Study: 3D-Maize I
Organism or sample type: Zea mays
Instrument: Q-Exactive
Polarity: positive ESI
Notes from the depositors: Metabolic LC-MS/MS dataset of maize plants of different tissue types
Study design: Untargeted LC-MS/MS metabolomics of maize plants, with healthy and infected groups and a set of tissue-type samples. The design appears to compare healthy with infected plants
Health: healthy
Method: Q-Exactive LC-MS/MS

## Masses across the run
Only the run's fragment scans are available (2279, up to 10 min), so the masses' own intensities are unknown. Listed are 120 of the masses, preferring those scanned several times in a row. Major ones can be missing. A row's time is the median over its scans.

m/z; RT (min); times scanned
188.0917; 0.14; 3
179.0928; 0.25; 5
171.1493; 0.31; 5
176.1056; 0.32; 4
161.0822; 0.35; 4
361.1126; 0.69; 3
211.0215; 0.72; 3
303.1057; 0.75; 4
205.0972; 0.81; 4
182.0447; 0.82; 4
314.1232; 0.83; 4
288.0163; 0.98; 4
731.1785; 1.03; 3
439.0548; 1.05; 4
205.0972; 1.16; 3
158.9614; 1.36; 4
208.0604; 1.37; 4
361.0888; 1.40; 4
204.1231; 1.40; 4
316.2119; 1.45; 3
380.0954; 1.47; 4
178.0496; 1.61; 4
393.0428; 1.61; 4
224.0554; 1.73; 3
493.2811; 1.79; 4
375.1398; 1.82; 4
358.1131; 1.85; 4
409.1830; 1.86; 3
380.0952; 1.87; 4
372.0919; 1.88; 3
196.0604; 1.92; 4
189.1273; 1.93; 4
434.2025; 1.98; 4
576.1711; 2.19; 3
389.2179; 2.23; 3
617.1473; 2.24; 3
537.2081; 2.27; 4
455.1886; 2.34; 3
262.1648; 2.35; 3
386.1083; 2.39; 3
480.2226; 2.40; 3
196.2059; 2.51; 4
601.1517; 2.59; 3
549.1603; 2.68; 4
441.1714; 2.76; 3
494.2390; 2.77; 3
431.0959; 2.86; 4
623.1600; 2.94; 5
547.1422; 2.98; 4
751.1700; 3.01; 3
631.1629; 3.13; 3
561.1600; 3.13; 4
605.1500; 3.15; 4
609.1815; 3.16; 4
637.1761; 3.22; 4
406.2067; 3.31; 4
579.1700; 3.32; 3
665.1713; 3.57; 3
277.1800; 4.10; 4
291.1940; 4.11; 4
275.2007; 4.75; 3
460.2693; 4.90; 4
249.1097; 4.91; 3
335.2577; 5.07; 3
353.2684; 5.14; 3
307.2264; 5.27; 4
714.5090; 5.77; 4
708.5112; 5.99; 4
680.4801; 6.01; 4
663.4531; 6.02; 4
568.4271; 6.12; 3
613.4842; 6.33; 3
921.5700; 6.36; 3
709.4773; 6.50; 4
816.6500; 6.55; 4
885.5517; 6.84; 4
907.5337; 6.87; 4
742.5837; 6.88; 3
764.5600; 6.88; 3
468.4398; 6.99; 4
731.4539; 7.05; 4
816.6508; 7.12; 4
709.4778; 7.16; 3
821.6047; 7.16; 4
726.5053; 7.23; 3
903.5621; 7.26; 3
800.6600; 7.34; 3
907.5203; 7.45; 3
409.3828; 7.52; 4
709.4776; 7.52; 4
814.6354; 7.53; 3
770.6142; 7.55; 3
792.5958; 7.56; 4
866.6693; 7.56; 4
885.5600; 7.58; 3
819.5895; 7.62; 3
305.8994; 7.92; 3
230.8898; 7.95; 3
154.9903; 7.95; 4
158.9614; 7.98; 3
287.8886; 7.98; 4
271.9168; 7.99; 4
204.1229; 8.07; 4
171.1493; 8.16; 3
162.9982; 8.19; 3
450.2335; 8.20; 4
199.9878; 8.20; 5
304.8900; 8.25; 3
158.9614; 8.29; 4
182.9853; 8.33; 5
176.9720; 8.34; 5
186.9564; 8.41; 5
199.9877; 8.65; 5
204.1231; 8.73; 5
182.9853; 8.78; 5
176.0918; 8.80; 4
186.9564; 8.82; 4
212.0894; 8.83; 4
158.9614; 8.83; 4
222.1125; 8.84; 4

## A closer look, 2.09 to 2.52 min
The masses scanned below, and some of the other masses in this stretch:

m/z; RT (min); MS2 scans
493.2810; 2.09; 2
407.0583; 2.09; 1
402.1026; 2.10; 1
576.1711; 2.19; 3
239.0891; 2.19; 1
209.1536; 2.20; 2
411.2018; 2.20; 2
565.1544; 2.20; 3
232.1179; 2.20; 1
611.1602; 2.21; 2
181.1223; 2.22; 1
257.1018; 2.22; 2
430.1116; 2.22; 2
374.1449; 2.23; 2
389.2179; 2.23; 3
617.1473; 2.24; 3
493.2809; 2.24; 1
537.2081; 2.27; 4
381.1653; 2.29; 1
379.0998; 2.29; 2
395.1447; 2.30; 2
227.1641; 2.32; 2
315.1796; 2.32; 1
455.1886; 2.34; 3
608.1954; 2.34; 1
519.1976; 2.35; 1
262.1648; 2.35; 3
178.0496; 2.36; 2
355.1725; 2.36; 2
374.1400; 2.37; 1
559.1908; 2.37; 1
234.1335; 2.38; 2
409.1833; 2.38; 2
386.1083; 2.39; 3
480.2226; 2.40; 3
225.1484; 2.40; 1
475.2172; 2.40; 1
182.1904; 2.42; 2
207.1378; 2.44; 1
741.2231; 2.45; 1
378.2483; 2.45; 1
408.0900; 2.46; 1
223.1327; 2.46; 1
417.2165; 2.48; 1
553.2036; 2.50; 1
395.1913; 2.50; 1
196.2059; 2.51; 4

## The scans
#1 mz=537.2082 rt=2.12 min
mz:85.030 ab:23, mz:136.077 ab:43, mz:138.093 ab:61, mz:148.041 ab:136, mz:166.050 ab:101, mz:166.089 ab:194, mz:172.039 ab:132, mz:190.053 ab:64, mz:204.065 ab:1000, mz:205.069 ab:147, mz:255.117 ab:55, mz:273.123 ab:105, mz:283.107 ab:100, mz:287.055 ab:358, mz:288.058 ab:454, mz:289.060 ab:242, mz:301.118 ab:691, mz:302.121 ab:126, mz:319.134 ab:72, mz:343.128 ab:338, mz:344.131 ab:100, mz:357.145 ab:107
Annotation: Tentative composition C25H33N2O11+. This scan alone may not settle the call. Estimated probability 0.69.
Assigned peaks: 166.050: C8H8NO3+; 172.039: C10H6NO2+; 204.065: C11H10NO3+; 255.117: C20H15+; 273.123: C15H17N2O3+; 283.107: C13H17NO6+•; 287.055: C15H11O6+; 289.060: C17H9N2O3+; 301.118: C16H17N2O4+; 343.128: C18H19N2O5+; 357.145: C19H21N2O5+

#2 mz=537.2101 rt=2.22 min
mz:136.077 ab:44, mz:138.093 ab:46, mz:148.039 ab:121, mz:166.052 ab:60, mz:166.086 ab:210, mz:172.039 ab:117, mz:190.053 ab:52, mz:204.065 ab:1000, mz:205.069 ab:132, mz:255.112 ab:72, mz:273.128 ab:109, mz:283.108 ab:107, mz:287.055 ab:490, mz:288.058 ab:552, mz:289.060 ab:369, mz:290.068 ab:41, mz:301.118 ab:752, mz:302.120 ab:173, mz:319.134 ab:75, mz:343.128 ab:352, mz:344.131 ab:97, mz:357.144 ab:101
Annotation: Tentative composition C25H33N2O11+. This scan alone may not settle the call. Estimated probability 0.58.
Assigned peaks: 148.039: C8H6NO2+; 166.086: C9H12NO2+; 172.039: C10H6NO2+; 204.065: C11H10NO3+; 255.112: C15H15N2O2+; 273.128: C20H17O+; 283.108: C16H15N2O3+; 287.055: C15H11O6+; 289.060: C17H9N2O3+; 290.068: C14H12NO6+; 301.118: C16H17N2O4+; 319.134: C9H23N2O10+; 343.128: C18H19N2O5+; 357.144: C16H23NO8+•

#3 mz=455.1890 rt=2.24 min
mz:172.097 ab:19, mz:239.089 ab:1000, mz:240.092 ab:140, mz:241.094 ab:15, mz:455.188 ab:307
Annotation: Reads as metal adduct ion. Estimated probability 0.53.

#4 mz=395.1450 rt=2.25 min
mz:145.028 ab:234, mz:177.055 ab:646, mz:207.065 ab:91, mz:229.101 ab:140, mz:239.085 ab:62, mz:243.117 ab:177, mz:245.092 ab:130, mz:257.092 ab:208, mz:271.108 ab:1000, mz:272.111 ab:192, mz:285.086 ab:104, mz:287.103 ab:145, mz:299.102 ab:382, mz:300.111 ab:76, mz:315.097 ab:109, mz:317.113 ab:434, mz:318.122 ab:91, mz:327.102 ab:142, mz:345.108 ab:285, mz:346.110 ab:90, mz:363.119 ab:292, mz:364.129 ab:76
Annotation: Likely formula C18H22N2O8 ([M+H]+, ion C18H23N2O8+). Estimated probability 0.76.
Assigned peaks: 145.028: C9H5O2+; 177.055: C10H9O3+; 207.065: C11H11O4+; 245.092: C13H13N2O3+; 257.092: C14H13N2O3+; 271.108: C15H15N2O3+; 285.086: C15H13N2O4+; 287.103: C15H15N2O4+; 299.102: C16H15N2O4+; 315.097: C16H15N2O5+; 317.113: C16H17N2O5+ loss of C2H6O3; 345.108: C17H17N2O6+; 363.119: C17H19N2O7+ loss of CH4O

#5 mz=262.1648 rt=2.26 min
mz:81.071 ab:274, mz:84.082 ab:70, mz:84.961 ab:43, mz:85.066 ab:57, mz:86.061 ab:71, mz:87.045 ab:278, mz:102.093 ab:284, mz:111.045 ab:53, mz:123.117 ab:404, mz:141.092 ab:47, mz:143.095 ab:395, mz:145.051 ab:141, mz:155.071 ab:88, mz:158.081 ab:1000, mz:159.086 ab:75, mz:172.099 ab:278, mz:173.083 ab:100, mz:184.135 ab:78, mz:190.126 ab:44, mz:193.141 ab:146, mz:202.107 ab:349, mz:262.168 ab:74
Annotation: Tentative composition C12H24NO5+. Estimated probability 0.66.
Assigned peaks: 84.082: C5H10N+; 111.045: C6H7O2+; 123.117: C9H15+; 141.092: C8H13O2+; 145.051: C6H9O4+; 158.081: C7H12NO3+; 202.107: C9H16NO4+ loss of C3H8O; 262.168: precursor

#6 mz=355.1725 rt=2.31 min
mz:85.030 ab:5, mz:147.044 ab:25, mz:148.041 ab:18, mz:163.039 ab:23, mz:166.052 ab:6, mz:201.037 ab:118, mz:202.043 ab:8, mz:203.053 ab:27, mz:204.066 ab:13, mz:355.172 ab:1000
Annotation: Likely formula C16H28O7 ([M+Na]+, ion C16H28NaO7+). Estimated probability 0.95.
Assigned peaks: 147.044: C9H7O2+; 163.039: C9H7O3+; 201.037: C6H10NaO6+; 203.053: C6H12NaO6+; 355.172: precursor

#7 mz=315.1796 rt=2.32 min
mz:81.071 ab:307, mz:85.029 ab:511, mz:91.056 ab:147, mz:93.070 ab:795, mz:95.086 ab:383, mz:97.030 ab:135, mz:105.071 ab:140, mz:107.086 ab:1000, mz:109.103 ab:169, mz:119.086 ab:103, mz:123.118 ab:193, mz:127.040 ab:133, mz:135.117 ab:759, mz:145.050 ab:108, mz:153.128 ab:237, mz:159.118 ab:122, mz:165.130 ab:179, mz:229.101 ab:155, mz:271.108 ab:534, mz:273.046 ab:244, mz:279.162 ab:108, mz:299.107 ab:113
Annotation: Precursor loses C6H10O5 to 153.128, C6H12O6 to 135.117. Formula candidates: C16H27O6+, score 0.63. If right, neutral C16H26O6, [M+H]+. Assuming C16H27O6+: fragment formulas: 153.128 C10H17O+, 145.050 C6H9O4+, 135.117 C10H15+, 119.086 C9H11+, 107.086 C8H11+, 95.086 C7H11+, 93.070 C7H9+, 85.029 C4H5O2+, 81.071 C6H9+.

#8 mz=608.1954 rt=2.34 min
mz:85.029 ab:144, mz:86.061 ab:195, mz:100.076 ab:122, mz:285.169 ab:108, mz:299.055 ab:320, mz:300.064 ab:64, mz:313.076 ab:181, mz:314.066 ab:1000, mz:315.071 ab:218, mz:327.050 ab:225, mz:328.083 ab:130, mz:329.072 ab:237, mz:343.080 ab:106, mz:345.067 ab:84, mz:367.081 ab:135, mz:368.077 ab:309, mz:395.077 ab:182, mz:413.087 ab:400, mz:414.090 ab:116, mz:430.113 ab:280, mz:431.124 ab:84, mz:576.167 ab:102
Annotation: Likely formula C28H33NO14 ([M+H]+, ion C28H34NO14+). This scan alone may not settle the call. Estimated probability 0.84.
Assigned peaks: 85.029: C4H5O2+; 100.076: C5H10NO+; 285.169: C15H25O5+; 299.055: C16H11O6+; 313.076: C10H17O11+; 314.066: C16H12NO6+; 327.050: C17H11O7+; 328.083: C17H14NO6+; 329.072: C10H17O12+; 343.080: C18H15O7+; 345.067: C10H17O13+; 367.081: C20H15O7+; 368.077: C19H14NO7+; 413.087: C21H17O9+; 430.113: C21H20NO9+

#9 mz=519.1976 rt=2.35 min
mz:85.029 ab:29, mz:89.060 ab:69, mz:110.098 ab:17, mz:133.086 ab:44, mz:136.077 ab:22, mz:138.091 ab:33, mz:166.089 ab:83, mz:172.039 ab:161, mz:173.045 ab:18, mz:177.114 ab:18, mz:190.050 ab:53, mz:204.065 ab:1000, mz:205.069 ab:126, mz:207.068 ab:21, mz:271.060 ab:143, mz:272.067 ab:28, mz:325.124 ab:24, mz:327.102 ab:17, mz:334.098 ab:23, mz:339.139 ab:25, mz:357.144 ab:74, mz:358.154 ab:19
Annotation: Tentative composition C25H31N2O10+. Another ion of the same compound would help confirm this. Estimated probability 0.69.
Assigned peaks: 89.060: C4H9O2+; 133.086: C6H13O3+; 172.039: C10H6NO2+; 190.050: C10H8NO3+; 204.065: C11H10NO3+; 271.060: C15H11O5+; 357.144: C19H21N2O5+

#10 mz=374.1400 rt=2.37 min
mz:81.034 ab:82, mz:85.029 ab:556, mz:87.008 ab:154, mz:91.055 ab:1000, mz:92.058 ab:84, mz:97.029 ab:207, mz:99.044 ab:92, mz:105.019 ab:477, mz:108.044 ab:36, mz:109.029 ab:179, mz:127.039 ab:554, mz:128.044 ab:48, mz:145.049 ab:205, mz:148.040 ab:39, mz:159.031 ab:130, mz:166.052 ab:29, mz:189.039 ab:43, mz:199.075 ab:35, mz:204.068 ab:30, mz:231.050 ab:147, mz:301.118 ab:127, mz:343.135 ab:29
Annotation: Small ions: 127.039 C6H7O3+, 109.029 C6H5O2+, 105.019 C3H5O4+, 99.044 C5H7O2+, 97.029 C5H5O2+, 91.055 C7H7+, 87.008 C3H3O3+, 85.029 C4H5O2+, 81.034 C5H5O+. Possible markers: 91.055 (benzyl or tropylium).

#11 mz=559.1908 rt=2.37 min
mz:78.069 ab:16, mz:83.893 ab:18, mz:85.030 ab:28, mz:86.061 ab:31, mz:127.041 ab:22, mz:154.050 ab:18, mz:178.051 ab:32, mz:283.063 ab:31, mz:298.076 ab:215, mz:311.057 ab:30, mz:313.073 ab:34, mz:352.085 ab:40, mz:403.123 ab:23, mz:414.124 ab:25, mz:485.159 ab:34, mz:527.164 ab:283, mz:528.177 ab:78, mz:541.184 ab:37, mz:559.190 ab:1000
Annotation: Tentative composition C25H32N2NaO11+. Another ion of the same compound would help confirm this. Estimated probability 0.68.
Assigned peaks: 85.030: C4H5O2+; 86.061: C4H8NO+; 154.050: C7H8NO3+; 178.051: C9H8NO3+; 313.073: C8H18NaO11+; 352.085: C10H19NNaO11+; 527.164: C24H28N2NaO10+ loss of CH4O; 559.190: precursor

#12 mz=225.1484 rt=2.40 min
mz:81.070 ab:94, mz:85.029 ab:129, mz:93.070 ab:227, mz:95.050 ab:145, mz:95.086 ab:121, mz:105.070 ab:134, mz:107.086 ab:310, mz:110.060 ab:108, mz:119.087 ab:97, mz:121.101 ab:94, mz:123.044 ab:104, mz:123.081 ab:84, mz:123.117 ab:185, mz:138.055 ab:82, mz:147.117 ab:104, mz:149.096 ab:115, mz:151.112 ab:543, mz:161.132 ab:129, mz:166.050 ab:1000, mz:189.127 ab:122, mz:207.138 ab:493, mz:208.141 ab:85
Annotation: Likely formula C13H20O3 ([M+H]+, ion C13H21O3+). Estimated probability 0.95.
Assigned peaks: 81.070: C6H9+; 85.029: C4H5O2+; 93.070: C7H9+; 95.050: C6H7O+; 95.086: C7H11+; 105.070: C8H9+; 107.086: C8H11+; 121.101: C9H13+; 123.044: C7H7O2+; 123.081: C8H11O+; 123.117: C9H15+; 147.117: C11H15+ loss of C2H6O3; 149.096: C10H13O+ loss of C3H8O2; 151.112: C10H15O+ loss of C3H6O2; 161.132: C12H17+ loss of CH2O2 + H2O; 189.127: C13H17O+ loss of 2 H2O; 207.138: C13H19O2+ loss of H2O

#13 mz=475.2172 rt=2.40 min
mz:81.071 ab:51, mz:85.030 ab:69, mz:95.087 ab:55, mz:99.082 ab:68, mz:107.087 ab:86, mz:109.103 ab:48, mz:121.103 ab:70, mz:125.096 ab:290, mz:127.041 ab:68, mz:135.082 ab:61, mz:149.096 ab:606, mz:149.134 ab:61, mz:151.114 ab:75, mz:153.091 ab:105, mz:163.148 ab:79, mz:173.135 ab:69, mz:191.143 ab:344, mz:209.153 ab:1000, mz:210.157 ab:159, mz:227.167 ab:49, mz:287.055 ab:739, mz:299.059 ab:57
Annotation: Likely formula C22H34O11 ([M+H]+, ion C22H35O11+). This scan alone may not settle the call. Estimated probability 0.79.
Assigned peaks: 125.096: C8H13O+; 149.096: C10H13O+; 153.091: C9H13O2+; 163.148: C12H19+; 191.143: C13H19O+; 209.153: C13H21O2+

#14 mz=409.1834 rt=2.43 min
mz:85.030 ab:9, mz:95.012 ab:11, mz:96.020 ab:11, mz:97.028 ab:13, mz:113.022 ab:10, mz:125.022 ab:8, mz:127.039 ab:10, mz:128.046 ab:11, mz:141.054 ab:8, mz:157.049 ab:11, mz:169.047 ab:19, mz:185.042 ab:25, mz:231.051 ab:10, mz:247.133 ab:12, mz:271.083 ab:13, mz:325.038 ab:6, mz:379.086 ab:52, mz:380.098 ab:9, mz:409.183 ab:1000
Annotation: Likely formula C19H30O8 ([M+Na]+, ion C19H30NaO8+).

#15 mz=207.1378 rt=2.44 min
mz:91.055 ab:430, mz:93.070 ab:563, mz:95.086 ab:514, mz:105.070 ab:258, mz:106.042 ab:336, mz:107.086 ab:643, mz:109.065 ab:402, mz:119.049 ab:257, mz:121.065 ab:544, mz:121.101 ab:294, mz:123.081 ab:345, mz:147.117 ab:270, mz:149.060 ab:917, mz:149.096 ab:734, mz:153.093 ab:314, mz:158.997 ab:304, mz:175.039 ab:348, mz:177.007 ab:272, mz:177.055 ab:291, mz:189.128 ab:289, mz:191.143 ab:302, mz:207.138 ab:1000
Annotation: Elutes with scan 12, and the two masses fit one molecule, C13H20O3, as [M+H]+ there and [M+H-H2O]+ here. The ion is then C13H19O2+.
Assigned peaks: 91.055: C7H7+; 93.070: C7H9+; 95.086: C7H11+; 105.070: C8H9+; 106.042: C7H6O+•; 107.086: C8H11+; 109.065: C7H9O+ loss of C6H10O; 119.049: C8H7O+ loss of C5H12O; 121.065: C8H9O+ loss of C5H10O; 121.101: C9H13+ loss of C4H6O2; 123.081: C8H11O+ loss of C5H8O; 147.117: C11H15+ loss of C2H4O2; 149.060: C9H9O2+ loss of C4H10; 149.096: C10H13O+ loss of C3H6O; 189.128: C13H17O+ loss of H2O; 207.138: precursor

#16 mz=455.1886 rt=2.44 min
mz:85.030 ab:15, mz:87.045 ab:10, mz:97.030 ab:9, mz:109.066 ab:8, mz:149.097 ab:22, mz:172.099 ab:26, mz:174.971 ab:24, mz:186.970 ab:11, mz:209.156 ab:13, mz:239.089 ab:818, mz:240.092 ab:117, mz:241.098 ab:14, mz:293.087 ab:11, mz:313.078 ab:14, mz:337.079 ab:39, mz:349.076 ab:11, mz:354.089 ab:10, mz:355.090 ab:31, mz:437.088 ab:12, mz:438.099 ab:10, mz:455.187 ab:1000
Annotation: Reads as metal adduct ion. Estimated probability 0.53.

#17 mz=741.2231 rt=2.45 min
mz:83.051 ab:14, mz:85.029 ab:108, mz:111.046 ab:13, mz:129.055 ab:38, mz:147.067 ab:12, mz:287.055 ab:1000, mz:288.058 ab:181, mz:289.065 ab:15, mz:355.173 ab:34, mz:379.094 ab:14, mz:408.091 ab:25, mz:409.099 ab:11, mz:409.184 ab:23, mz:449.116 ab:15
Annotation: Likely formula C33H40O19 ([M+H]+, ion C33H41O19+). Estimated probability 0.96. Likely class: Flavonoids.
Assigned peaks: 85.029: C4H5O2+; 287.055: C15H11O6+
Candidates for C33H40O19 [M+H]+, with the chance of each: Kaempferol-3-Glucoside-2''-Rhamnoside-7-Rhamnoside, CC1OC(Oc2cc(O)c3c(=O)c(OC4OC(CO)C(O)C(O)C4OC4OC(C)C(O)C(O)C4O)c(-c4ccc(O)cc4)oc3c2)C(O)C(O)C1O 0.16; CC1OC(Oc2cc(O)c3c(=O)c(OC4OC(C)C(O)C(O)C4OC4OC(CO)C(O)C(O)C4O)c(-c4ccc(O)cc4)oc3c2)C(O)C(O)C1O 0.10; CC1OC(Oc2c(-c3ccc(O)cc3)oc3cc(OC4OC(CO)C(O)C(O)C4OC4OC(C)C(O)C(O)C4O)cc(O)c3c2=O)C(O)C(O)C1O 0.09; CC1OC(Oc2cc(O)c3c(=O)c(OC4OC(C)C(OC5OC(CO)C(O)C(O)C5O)C(O)C4O)c(-c4ccc(O)cc4)oc3c2)C(O)C(O)C1O 0.08; none of these 0.57

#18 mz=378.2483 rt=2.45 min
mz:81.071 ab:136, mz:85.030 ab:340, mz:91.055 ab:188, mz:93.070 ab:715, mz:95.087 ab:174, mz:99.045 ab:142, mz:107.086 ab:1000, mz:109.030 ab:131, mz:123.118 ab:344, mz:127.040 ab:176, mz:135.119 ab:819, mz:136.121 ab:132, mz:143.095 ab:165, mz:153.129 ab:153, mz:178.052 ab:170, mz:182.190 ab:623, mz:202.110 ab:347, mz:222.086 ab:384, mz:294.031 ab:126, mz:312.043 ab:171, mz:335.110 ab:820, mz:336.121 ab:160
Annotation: Ion formula C18H36NO7+; adduct and structure open.

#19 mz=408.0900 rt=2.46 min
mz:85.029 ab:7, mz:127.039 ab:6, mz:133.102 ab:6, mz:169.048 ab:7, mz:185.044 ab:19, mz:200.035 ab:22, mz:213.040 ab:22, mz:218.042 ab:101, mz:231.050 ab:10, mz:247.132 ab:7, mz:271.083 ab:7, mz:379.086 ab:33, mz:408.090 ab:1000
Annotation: Tentative composition C16H19NNaO10+. Estimated probability 0.51.
Assigned peaks: 85.029: C4H5O2+; 127.039: C6H7O3+; 133.102: C10H13+; 169.048: C6H10NaO4+; 185.044: C8H9O5+; 200.035: C11H6NO3+; 213.040: C9H9O6+; 218.042: C9H9NNaO4+; 231.050: C9H11O7+; 271.083: C12H15O7+; 379.086: C15H18NNaO9+•; 408.090: precursor

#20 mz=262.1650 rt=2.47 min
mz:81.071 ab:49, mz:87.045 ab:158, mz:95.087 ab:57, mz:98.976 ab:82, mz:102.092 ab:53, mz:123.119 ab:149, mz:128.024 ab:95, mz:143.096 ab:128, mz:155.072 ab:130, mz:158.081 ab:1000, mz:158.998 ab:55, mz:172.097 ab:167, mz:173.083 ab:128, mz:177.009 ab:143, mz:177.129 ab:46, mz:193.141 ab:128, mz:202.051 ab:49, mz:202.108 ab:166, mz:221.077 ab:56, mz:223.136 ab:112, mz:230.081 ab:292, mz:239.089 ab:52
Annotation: Tentative composition C12H24NO5+. The call may need more than this one scan.

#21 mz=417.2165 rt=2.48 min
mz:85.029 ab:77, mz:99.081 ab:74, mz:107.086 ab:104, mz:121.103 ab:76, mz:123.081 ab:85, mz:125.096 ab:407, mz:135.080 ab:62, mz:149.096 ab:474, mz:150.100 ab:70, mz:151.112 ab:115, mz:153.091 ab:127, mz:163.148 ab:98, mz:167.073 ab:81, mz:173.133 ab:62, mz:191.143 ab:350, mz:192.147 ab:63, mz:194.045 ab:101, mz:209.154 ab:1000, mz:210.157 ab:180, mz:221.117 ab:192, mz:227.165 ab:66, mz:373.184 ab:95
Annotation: Small ions: 173.133 C13H17+, 163.148 C12H19+, 125.096 C8H13O+, 123.081 C8H11O+, 107.086 C8H11+, 99.081 C6H11O+, 85.029 C4H5O2+. Formula candidates: C26H29N2O3+, score 0.50.

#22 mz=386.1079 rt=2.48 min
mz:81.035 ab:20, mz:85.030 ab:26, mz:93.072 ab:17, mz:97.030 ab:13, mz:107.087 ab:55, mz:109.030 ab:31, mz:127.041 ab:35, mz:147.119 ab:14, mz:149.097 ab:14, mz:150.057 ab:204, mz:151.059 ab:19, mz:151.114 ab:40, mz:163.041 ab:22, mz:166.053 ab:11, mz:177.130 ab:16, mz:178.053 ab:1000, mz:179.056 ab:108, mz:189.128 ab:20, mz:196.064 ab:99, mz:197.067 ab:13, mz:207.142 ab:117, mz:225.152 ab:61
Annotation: Tentative composition C16H20NO10+. Another ion of the same compound would help confirm this. Some main peaks are unassigned, so the spectrum may be mixed.

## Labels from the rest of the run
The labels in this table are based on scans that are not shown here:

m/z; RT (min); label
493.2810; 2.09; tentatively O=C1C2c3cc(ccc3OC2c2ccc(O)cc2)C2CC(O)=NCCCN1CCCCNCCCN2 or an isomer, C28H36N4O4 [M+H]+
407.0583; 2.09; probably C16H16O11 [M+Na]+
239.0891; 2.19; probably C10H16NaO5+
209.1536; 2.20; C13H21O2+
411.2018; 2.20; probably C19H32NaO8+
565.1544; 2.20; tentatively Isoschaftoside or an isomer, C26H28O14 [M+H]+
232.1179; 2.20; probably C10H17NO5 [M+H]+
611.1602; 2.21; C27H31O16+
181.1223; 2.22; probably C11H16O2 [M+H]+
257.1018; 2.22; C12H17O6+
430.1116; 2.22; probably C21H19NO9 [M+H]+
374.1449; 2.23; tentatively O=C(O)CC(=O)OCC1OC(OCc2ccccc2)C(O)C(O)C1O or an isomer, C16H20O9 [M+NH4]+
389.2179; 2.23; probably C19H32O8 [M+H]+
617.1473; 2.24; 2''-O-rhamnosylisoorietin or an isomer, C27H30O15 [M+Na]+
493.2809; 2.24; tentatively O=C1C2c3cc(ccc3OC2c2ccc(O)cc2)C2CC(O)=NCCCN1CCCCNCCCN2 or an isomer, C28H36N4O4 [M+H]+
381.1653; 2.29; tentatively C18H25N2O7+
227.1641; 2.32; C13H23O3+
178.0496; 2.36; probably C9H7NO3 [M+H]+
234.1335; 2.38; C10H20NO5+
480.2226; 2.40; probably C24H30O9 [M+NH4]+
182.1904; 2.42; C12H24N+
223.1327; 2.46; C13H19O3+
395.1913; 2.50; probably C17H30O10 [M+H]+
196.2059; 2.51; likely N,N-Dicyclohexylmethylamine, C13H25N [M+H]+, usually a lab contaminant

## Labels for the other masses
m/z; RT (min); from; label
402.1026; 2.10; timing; probably [M+NH4]+ of the molecule that gives 407.0583 (C16H16O11)
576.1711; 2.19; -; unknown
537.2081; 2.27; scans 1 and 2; tentatively C25H33N2O11+
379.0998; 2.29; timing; probably [M+Na]+ of the molecule that gives 374.1449 (tentatively O=C(O)CC(=O)OCC1OC(OCc2ccccc2)C(O)C(O)C1O or an isomer)
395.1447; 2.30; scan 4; probably C18H22N2O8 [M+H]+
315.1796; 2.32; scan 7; unknown
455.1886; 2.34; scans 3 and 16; probably a metal adduct ion
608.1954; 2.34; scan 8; probably C28H33NO14 [M+H]+
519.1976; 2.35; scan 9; tentatively C25H31N2O10+
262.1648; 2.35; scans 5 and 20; tentatively C12H24NO5+
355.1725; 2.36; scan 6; probably C16H28O7 [M+Na]+
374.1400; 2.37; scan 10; unknown
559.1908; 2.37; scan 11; tentatively C25H32N2NaO11+
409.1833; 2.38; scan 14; probably C19H30O8 [M+Na]+
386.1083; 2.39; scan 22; tentatively C16H20NO10+ (the spectrum may be mixed)
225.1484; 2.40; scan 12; probably C13H20O3 [M+H]+
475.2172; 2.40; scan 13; probably C22H34O11 [M+H]+
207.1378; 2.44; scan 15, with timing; probably [M+H-H2O]+ of the molecule that gives 225.1484 (C13H20O3)
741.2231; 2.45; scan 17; probably C33H40O19 [M+H]+
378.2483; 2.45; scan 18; probably C18H36NO7+
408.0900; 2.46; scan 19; tentatively C16H19NNaO10+
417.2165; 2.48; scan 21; unknown
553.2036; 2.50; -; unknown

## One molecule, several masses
- At 2.09 min, 2 masses probably come from one molecule, C16H16O11: 407.0583 [M+Na]+ and 402.1026 [M+NH4]+.
- At 2.23 min, 2 masses probably come from one molecule, tentatively O=C(O)CC(=O)OCC1OC(OCc2ccccc2)C(O)C(O)C1O or an isomer (C16H20O9): 374.1449 [M+NH4]+ and 379.0998 [M+Na]+.
- At 2.40 min, 2 masses probably come from one molecule, C13H20O3: 225.1484 [M+H]+ and 207.1378 [M+H-H2O]+.